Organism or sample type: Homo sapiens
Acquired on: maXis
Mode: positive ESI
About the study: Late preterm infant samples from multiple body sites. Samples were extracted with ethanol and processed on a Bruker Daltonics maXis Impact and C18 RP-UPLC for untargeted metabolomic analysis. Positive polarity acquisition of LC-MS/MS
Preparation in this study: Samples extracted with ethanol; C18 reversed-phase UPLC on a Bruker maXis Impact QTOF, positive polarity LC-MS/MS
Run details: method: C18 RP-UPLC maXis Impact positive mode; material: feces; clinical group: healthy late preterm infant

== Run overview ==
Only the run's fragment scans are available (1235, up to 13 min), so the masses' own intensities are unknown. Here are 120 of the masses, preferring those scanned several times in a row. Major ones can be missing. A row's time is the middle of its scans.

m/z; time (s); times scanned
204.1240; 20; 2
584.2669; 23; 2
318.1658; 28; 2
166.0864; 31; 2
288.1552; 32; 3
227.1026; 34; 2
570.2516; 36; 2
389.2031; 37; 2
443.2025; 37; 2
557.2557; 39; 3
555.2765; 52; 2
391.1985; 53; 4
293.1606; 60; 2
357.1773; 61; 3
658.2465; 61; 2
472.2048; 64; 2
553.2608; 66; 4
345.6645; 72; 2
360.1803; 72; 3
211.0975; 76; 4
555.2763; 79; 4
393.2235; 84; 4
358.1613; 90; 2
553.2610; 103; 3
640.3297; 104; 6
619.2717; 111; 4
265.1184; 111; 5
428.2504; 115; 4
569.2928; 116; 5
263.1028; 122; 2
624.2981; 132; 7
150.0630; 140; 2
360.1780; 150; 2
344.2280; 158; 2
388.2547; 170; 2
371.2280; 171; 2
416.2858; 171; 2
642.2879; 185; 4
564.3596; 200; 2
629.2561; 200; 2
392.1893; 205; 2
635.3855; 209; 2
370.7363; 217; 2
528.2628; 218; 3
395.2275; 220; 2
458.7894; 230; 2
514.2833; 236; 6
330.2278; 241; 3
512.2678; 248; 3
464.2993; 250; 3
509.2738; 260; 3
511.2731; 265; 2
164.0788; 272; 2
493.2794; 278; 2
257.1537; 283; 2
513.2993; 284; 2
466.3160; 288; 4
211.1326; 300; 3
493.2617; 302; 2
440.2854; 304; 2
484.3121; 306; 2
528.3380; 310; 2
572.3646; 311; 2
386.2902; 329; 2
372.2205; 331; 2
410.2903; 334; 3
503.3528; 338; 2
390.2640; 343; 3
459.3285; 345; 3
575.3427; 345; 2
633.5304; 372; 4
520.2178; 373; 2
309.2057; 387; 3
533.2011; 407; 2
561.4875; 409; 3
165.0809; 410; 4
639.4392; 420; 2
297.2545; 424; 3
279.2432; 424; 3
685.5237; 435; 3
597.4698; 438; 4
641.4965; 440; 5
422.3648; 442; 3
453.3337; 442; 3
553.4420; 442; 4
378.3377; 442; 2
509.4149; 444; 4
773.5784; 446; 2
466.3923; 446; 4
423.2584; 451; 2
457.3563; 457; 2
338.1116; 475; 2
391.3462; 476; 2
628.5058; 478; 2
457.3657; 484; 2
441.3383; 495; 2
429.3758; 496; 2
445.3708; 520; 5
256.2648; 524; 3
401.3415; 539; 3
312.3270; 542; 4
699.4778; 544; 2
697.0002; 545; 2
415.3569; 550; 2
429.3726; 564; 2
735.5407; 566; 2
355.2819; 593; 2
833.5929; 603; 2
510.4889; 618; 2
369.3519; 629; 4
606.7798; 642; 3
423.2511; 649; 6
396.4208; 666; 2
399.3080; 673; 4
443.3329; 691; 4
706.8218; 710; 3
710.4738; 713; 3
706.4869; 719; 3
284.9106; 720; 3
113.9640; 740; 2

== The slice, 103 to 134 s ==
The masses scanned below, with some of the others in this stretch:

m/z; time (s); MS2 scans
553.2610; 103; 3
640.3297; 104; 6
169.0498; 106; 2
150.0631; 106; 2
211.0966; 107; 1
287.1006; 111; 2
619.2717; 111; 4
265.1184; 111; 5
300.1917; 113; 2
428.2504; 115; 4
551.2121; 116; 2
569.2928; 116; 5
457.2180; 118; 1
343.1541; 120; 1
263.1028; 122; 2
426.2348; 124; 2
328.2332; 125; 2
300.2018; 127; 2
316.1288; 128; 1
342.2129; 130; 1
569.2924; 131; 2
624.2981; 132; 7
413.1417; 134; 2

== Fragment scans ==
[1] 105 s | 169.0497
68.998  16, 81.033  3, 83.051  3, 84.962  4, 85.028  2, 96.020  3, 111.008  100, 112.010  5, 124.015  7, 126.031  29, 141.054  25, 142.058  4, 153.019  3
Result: [M+H]+ of C8H8O4; best candidate, uncertain: 2,6-Dimethoxyquinone, COC1=CC(=O)C=C(OC)C1=O.
Peaks: 141.054 C7H9O3+ (loss of CO) | 126.031 C6H6O3+• | 111.008 C5H3O3+ (loss of C3H6O)
Structure candidates for C8H8O4 [M+H]+, most likely first: 2,6-Dimethoxyquinone, COC1=CC(=O)C=C(OC)C1=O: 0.60 | 2,5-Dimethoxy-1,4-benzoquinone, COC1=CC(=O)C(OC)=CC1=O: 0.14 | 4,5-dimethoxycyclohexa-3,5-diene-1,2-dione, COC1=CC(=O)C(=O)C=C1OC: 0.05 | 3,5-dimethoxycyclohexa-3,5-diene-1,2-dione, COC1=CC(=O)C(=O)C(OC)=C1: 0.04 | something else: 0.17

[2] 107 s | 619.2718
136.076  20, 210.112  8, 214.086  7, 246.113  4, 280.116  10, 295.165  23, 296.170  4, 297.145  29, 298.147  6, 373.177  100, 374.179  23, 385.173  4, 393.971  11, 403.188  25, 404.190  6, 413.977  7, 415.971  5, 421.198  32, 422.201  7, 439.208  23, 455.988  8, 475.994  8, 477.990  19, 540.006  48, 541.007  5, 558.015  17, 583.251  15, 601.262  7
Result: Ion formula probably C27H43N2O14+.

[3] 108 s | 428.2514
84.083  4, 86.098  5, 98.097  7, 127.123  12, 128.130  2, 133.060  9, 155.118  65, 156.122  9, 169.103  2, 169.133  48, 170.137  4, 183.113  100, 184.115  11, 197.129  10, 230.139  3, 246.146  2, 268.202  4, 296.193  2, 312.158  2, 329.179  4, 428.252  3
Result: C19H34N5O6+; most likely C19H33N5O6 as [M+H]+. No structure assigned.
Peaks: 428.252 C19H34N5O6+ precursor | 197.129 C10H17N2O2+ | 183.113 C9H15N2O2+ | 169.133 C9H17N2O+ | 155.118 C8H15N2O+ | 133.060 C4H9N2O3+ | 127.123 C7H15N2+ | 98.097 C6H12N+

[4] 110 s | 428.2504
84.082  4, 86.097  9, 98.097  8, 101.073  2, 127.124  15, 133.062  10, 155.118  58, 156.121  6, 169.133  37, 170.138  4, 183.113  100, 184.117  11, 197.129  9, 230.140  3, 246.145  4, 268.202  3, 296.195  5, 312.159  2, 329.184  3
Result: C19H34N5O6+; most likely C19H33N5O6 as [M+H]+. No structure assigned. Class: Carboxylic acids and derivatives.
Peaks: 246.145 C10H20N3O4+ | 197.129 C10H17N2O2+ | 183.113 C9H15N2O2+ | 169.133 C9H17N2O+ | 155.118 C8H15N2O+ | 133.062 C4H9N2O3+ | 127.124 C7H15N2+ | 98.097 C6H12N+ | 86.097 C5H12N+ | 84.082 C5H10N+

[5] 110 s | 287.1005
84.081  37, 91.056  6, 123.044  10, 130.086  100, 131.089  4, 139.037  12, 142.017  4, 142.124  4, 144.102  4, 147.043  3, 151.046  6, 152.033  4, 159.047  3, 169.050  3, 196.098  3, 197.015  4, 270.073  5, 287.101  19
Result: Tentatively Phenylacetylglutamine, NC(=O)CCC(NC(=O)Cc1ccccc1)C(=O)O or a related isomer (C13H16N2O4, [M+Na]+).
Peaks: 287.101 C13H16N2NaO4+ precursor | 152.033 C7H6NO3+ | 139.037 C5H8NaO3+ | 130.086 C6H12NO2+ | 123.044 C7H7O2+ | 84.081 C5H10N+
Structure candidates for C13H16N2O4 [M+Na]+, most likely first: Phenylacetylglutamine, NC(=O)CCC(NC(=O)Cc1ccccc1)C(=O)O: 0.25 | something else: 0.75

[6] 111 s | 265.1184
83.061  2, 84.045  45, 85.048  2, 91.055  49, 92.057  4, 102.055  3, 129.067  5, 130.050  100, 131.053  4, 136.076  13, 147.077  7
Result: Appears at about the same time as scan 5, and together they fit one molecule, C13H16N2O4, as [M+Na]+ there and [M+H]+ here. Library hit: Phenylacetylglutamine; C13H16N2O4; [M+H]+; NC(=O)CCC(NC(=O)Cc1ccccc1)C(=O)O.
Peaks: 147.077 C5H11N2O3+ | 136.076 C8H10NO+ | 130.050 C5H8NO3+ | 129.067 C5H9N2O2+ | 102.055 C4H8NO2+ | 91.055 C7H7+ benzyl/tropylium | 84.045 C4H6NO+ | 83.061 C4H7N2+

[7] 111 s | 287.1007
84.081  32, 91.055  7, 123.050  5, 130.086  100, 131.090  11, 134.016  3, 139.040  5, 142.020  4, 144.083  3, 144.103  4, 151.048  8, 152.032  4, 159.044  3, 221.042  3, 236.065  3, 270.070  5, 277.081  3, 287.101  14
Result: Appears at about the same time as scan 6, and together they fit one molecule, C13H16N2O4, as [M+H]+ there and [M+Na]+ here. Tentatively Phenylacetylglutamine, NC(=O)CCC(NC(=O)Cc1ccccc1)C(=O)O or a related isomer (C13H16N2O4, [M+Na]+).
Peaks: 287.101 C13H16N2NaO4+ precursor | 151.048 C5H8N2NaO2+ | 130.086 C6H12NO2+ | 91.055 C7H7+ | 84.081 C5H10N+
Structure candidates for C13H16N2O4 [M+Na]+, most likely first: Phenylacetylglutamine, NC(=O)CCC(NC(=O)Cc1ccccc1)C(=O)O: 0.25 | something else: 0.75

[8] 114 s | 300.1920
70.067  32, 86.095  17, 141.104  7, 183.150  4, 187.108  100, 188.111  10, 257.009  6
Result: C14H26N3O4+; most likely C14H25N3O4 as [M+H]+. No structure assigned. Class: Carboxylic acids and derivatives. This scan alone may not settle the call.
Peaks: 187.108 C8H15N2O3+ | 183.150 C10H19N2O+
Structure candidates for C14H25N3O4 [M+H]+, most likely first: Ala-Ile-Pro, CCC(C)C(NC(=O)C(C)N)C(=O)N1CCCC1C(=O)O: 0.10 | Ala-Leu-Pro, CC(C)CC(NC(=O)C(C)N)C(=O)N1CCCC1C(=O)O: 0.08 | something else: 0.82

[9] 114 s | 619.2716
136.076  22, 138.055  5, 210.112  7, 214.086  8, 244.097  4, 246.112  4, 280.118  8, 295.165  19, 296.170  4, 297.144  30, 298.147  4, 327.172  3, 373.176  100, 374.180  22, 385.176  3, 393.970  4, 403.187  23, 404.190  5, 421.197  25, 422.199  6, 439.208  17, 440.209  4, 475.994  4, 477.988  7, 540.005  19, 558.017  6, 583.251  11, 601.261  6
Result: Ion formula probably C27H43N2O14+.

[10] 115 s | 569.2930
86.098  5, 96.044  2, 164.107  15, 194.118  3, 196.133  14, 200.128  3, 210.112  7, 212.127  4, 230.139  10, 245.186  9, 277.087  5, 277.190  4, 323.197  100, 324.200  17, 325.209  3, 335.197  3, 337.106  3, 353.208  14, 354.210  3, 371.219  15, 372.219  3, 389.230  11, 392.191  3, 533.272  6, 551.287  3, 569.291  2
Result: Mass differences fit C6H12O6 to 389.230. By mass alone: 164.107 C10H14NO+. No formula scored well. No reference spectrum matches.

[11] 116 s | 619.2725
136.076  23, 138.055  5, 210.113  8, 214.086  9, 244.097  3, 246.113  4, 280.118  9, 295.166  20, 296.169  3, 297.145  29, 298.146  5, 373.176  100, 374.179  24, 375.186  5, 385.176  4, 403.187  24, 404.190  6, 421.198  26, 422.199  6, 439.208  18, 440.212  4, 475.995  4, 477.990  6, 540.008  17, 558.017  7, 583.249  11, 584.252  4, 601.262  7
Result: Ion formula probably C27H43N2O14+.

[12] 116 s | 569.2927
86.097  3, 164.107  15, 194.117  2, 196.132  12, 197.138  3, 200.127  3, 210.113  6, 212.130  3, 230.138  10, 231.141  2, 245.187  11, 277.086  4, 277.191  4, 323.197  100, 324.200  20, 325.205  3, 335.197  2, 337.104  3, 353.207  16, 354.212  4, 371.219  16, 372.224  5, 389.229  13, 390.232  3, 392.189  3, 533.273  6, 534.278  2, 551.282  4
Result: Mass differences fit C6H12O6 to 389.229, C12H20O10 to 245.187. By mass alone: 164.107 C10H14NO+. No formula scored well. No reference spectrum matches.

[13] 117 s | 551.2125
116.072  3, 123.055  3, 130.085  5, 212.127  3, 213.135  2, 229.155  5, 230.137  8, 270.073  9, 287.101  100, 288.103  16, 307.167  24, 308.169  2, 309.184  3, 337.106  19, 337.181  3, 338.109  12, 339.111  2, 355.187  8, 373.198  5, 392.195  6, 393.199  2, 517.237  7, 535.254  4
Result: Ion formula probably C26H32N4NaO8+. This scan alone may not settle the call.
Peaks: 392.195 C21H27N3NaO3+ | 355.187 C17H27N2O6+ | 338.109 C13H19N2NaO7+• | 337.106 C18H18NaO5+ | 287.101 C13H16N2NaO4+ | 270.073 C10H12N3O6+ | 229.155 C11H21N2O3+

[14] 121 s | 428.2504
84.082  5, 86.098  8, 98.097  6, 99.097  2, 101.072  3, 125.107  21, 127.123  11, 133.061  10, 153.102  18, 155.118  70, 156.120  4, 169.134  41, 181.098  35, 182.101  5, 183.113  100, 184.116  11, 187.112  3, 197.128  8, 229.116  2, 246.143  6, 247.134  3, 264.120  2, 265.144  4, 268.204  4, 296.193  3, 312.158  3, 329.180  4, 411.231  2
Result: C19H34N5O6+; most likely C19H33N5O6 as [M+H]+. No structure assigned.
Peaks: 265.144 C15H21O4+ | 197.128 C10H17N2O2+ | 183.113 C9H15N2O2+ | 181.098 C9H13N2O2+ | 169.134 C9H17N2O+ | 155.118 C8H15N2O+ | 153.102 C8H13N2O+ | 133.061 C4H9N2O3+ | 127.123 C7H15N2+ | 125.107 C7H13N2+ | 98.097 C6H12N+

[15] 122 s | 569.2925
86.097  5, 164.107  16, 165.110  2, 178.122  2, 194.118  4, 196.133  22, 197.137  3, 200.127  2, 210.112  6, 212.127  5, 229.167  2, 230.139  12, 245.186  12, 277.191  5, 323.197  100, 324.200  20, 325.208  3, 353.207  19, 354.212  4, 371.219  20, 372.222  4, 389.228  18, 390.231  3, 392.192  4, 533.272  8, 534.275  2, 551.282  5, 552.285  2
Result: Mass differences fit C6H12O6 to 389.228, C12H20O10 to 245.186. By mass alone: 164.107 C10H14NO+. No formula scored well. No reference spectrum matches.

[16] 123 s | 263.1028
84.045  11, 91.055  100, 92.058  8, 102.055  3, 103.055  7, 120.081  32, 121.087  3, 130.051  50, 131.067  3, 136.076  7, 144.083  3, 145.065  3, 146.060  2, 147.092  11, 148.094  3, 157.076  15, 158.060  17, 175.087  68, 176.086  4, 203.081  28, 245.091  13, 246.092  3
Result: Tentatively O=C(O)CC1NC(=O)C(Cc2ccccc2)NC1=O or a related isomer (C13H14N2O4, [M+H]+). Class: Carboxylic acids and derivatives.
Peaks: 203.081 C11H11N2O2+ (loss of C2H4O2) | 175.087 C10H11N2O+ (loss of C3H4O3) | 158.060 C10H8NO+ | 157.076 C10H9N2+ | 147.092 C9H11N2+ | 136.076 C8H10NO+ | 130.051 C5H8NO3+ | 120.081 C8H10N+ | 103.055 C8H7+ | 91.055 C7H7+ | 84.045 C4H6NO+

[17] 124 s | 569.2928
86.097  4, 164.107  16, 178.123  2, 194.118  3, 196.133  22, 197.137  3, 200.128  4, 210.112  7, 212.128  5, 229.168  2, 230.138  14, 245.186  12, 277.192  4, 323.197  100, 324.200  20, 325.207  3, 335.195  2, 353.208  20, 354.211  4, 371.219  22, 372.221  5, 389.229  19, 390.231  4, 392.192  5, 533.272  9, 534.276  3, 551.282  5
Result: Mass differences fit C6H12O6 to 389.229, C12H20O10 to 245.186. By mass alone: 164.107 C10H14NO+. No formula scored well. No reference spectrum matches.

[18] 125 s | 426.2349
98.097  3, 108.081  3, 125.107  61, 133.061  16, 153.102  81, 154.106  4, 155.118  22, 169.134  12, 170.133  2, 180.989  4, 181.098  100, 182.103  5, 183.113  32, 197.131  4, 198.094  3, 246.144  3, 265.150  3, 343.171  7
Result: Ion formula probably C19H32N5O6+. Another ion of the same compound would help confirm this.
Peaks: 183.113 C9H15N2O2+ | 181.098 C9H13N2O2+ | 169.134 C9H17N2O+ | 155.118 C8H15N2O+ | 153.102 C8H13N2O+ | 133.061 C4H9N2O3+ | 125.107 C7H13N2+

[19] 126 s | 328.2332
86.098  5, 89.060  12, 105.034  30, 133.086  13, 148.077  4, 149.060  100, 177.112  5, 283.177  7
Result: By mass alone: 89.060 C4H9O2+. No formula scored well. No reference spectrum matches.

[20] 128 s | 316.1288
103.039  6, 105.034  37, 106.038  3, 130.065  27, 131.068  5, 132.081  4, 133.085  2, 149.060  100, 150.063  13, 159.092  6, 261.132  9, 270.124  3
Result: Ranked ion formulas (unconfirmed): C16H18N3O4+, score 0.59. If right, neutral C16H17N3O4, [M+H]+. Under C16H18N3O4+: assigned ions: 159.092 C10H11N2+, 149.060 C9H9O2+, 130.065 C9H8N+, 105.034 C7H5O+, 103.039 C4H7O3+. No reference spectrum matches.

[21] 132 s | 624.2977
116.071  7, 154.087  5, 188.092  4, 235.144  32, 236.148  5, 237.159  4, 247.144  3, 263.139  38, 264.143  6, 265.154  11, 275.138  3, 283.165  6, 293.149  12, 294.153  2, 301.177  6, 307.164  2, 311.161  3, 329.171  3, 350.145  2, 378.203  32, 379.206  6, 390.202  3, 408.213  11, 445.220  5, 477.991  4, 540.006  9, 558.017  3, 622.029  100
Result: By mass alone: 154.087 C8H12NO2+, 116.071 C5H10NO2+. No formula scored well. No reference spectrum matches.

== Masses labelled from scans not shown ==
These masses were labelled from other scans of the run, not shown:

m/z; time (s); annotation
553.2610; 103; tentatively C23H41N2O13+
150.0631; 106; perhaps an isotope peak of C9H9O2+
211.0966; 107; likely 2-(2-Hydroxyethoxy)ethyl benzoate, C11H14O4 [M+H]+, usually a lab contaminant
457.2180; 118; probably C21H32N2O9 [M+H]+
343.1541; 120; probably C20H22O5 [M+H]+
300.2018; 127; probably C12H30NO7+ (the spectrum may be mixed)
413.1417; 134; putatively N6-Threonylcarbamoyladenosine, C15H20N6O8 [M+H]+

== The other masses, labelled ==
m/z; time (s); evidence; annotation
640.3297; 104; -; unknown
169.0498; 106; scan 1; tentatively 2,6-Dimethoxyquinone, C8H8O4 [M+H]+
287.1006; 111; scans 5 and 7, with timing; probably [M+Na]+ of the molecule that gives 265.1184 (putatively Phenylacetylglutamine)
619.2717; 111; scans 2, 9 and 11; tentatively C27H43N2O14+
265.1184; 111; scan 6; putatively Phenylacetylglutamine, C13H16N2O4 [M+H]+
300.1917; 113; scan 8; probably C14H25N3O4 [M+H]+
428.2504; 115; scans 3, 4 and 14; probably C19H33N5O6 [M+H]+
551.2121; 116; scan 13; tentatively C26H32N4NaO8+
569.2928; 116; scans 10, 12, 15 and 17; unknown
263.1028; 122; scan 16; tentatively O=C(O)CC1NC(=O)C(Cc2ccccc2)NC1=O or an isomer, C13H14N2O4 [M+H]+
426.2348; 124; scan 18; tentatively C19H32N5O6+
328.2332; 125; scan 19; unknown
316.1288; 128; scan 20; unknown
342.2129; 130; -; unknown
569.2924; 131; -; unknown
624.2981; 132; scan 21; unknown

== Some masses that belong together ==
- At 111 s, 2 masses probably come from one molecule, putatively Phenylacetylglutamine (C13H16N2O4): 265.1184 [M+H]+ and 287.1006 [M+Na]+.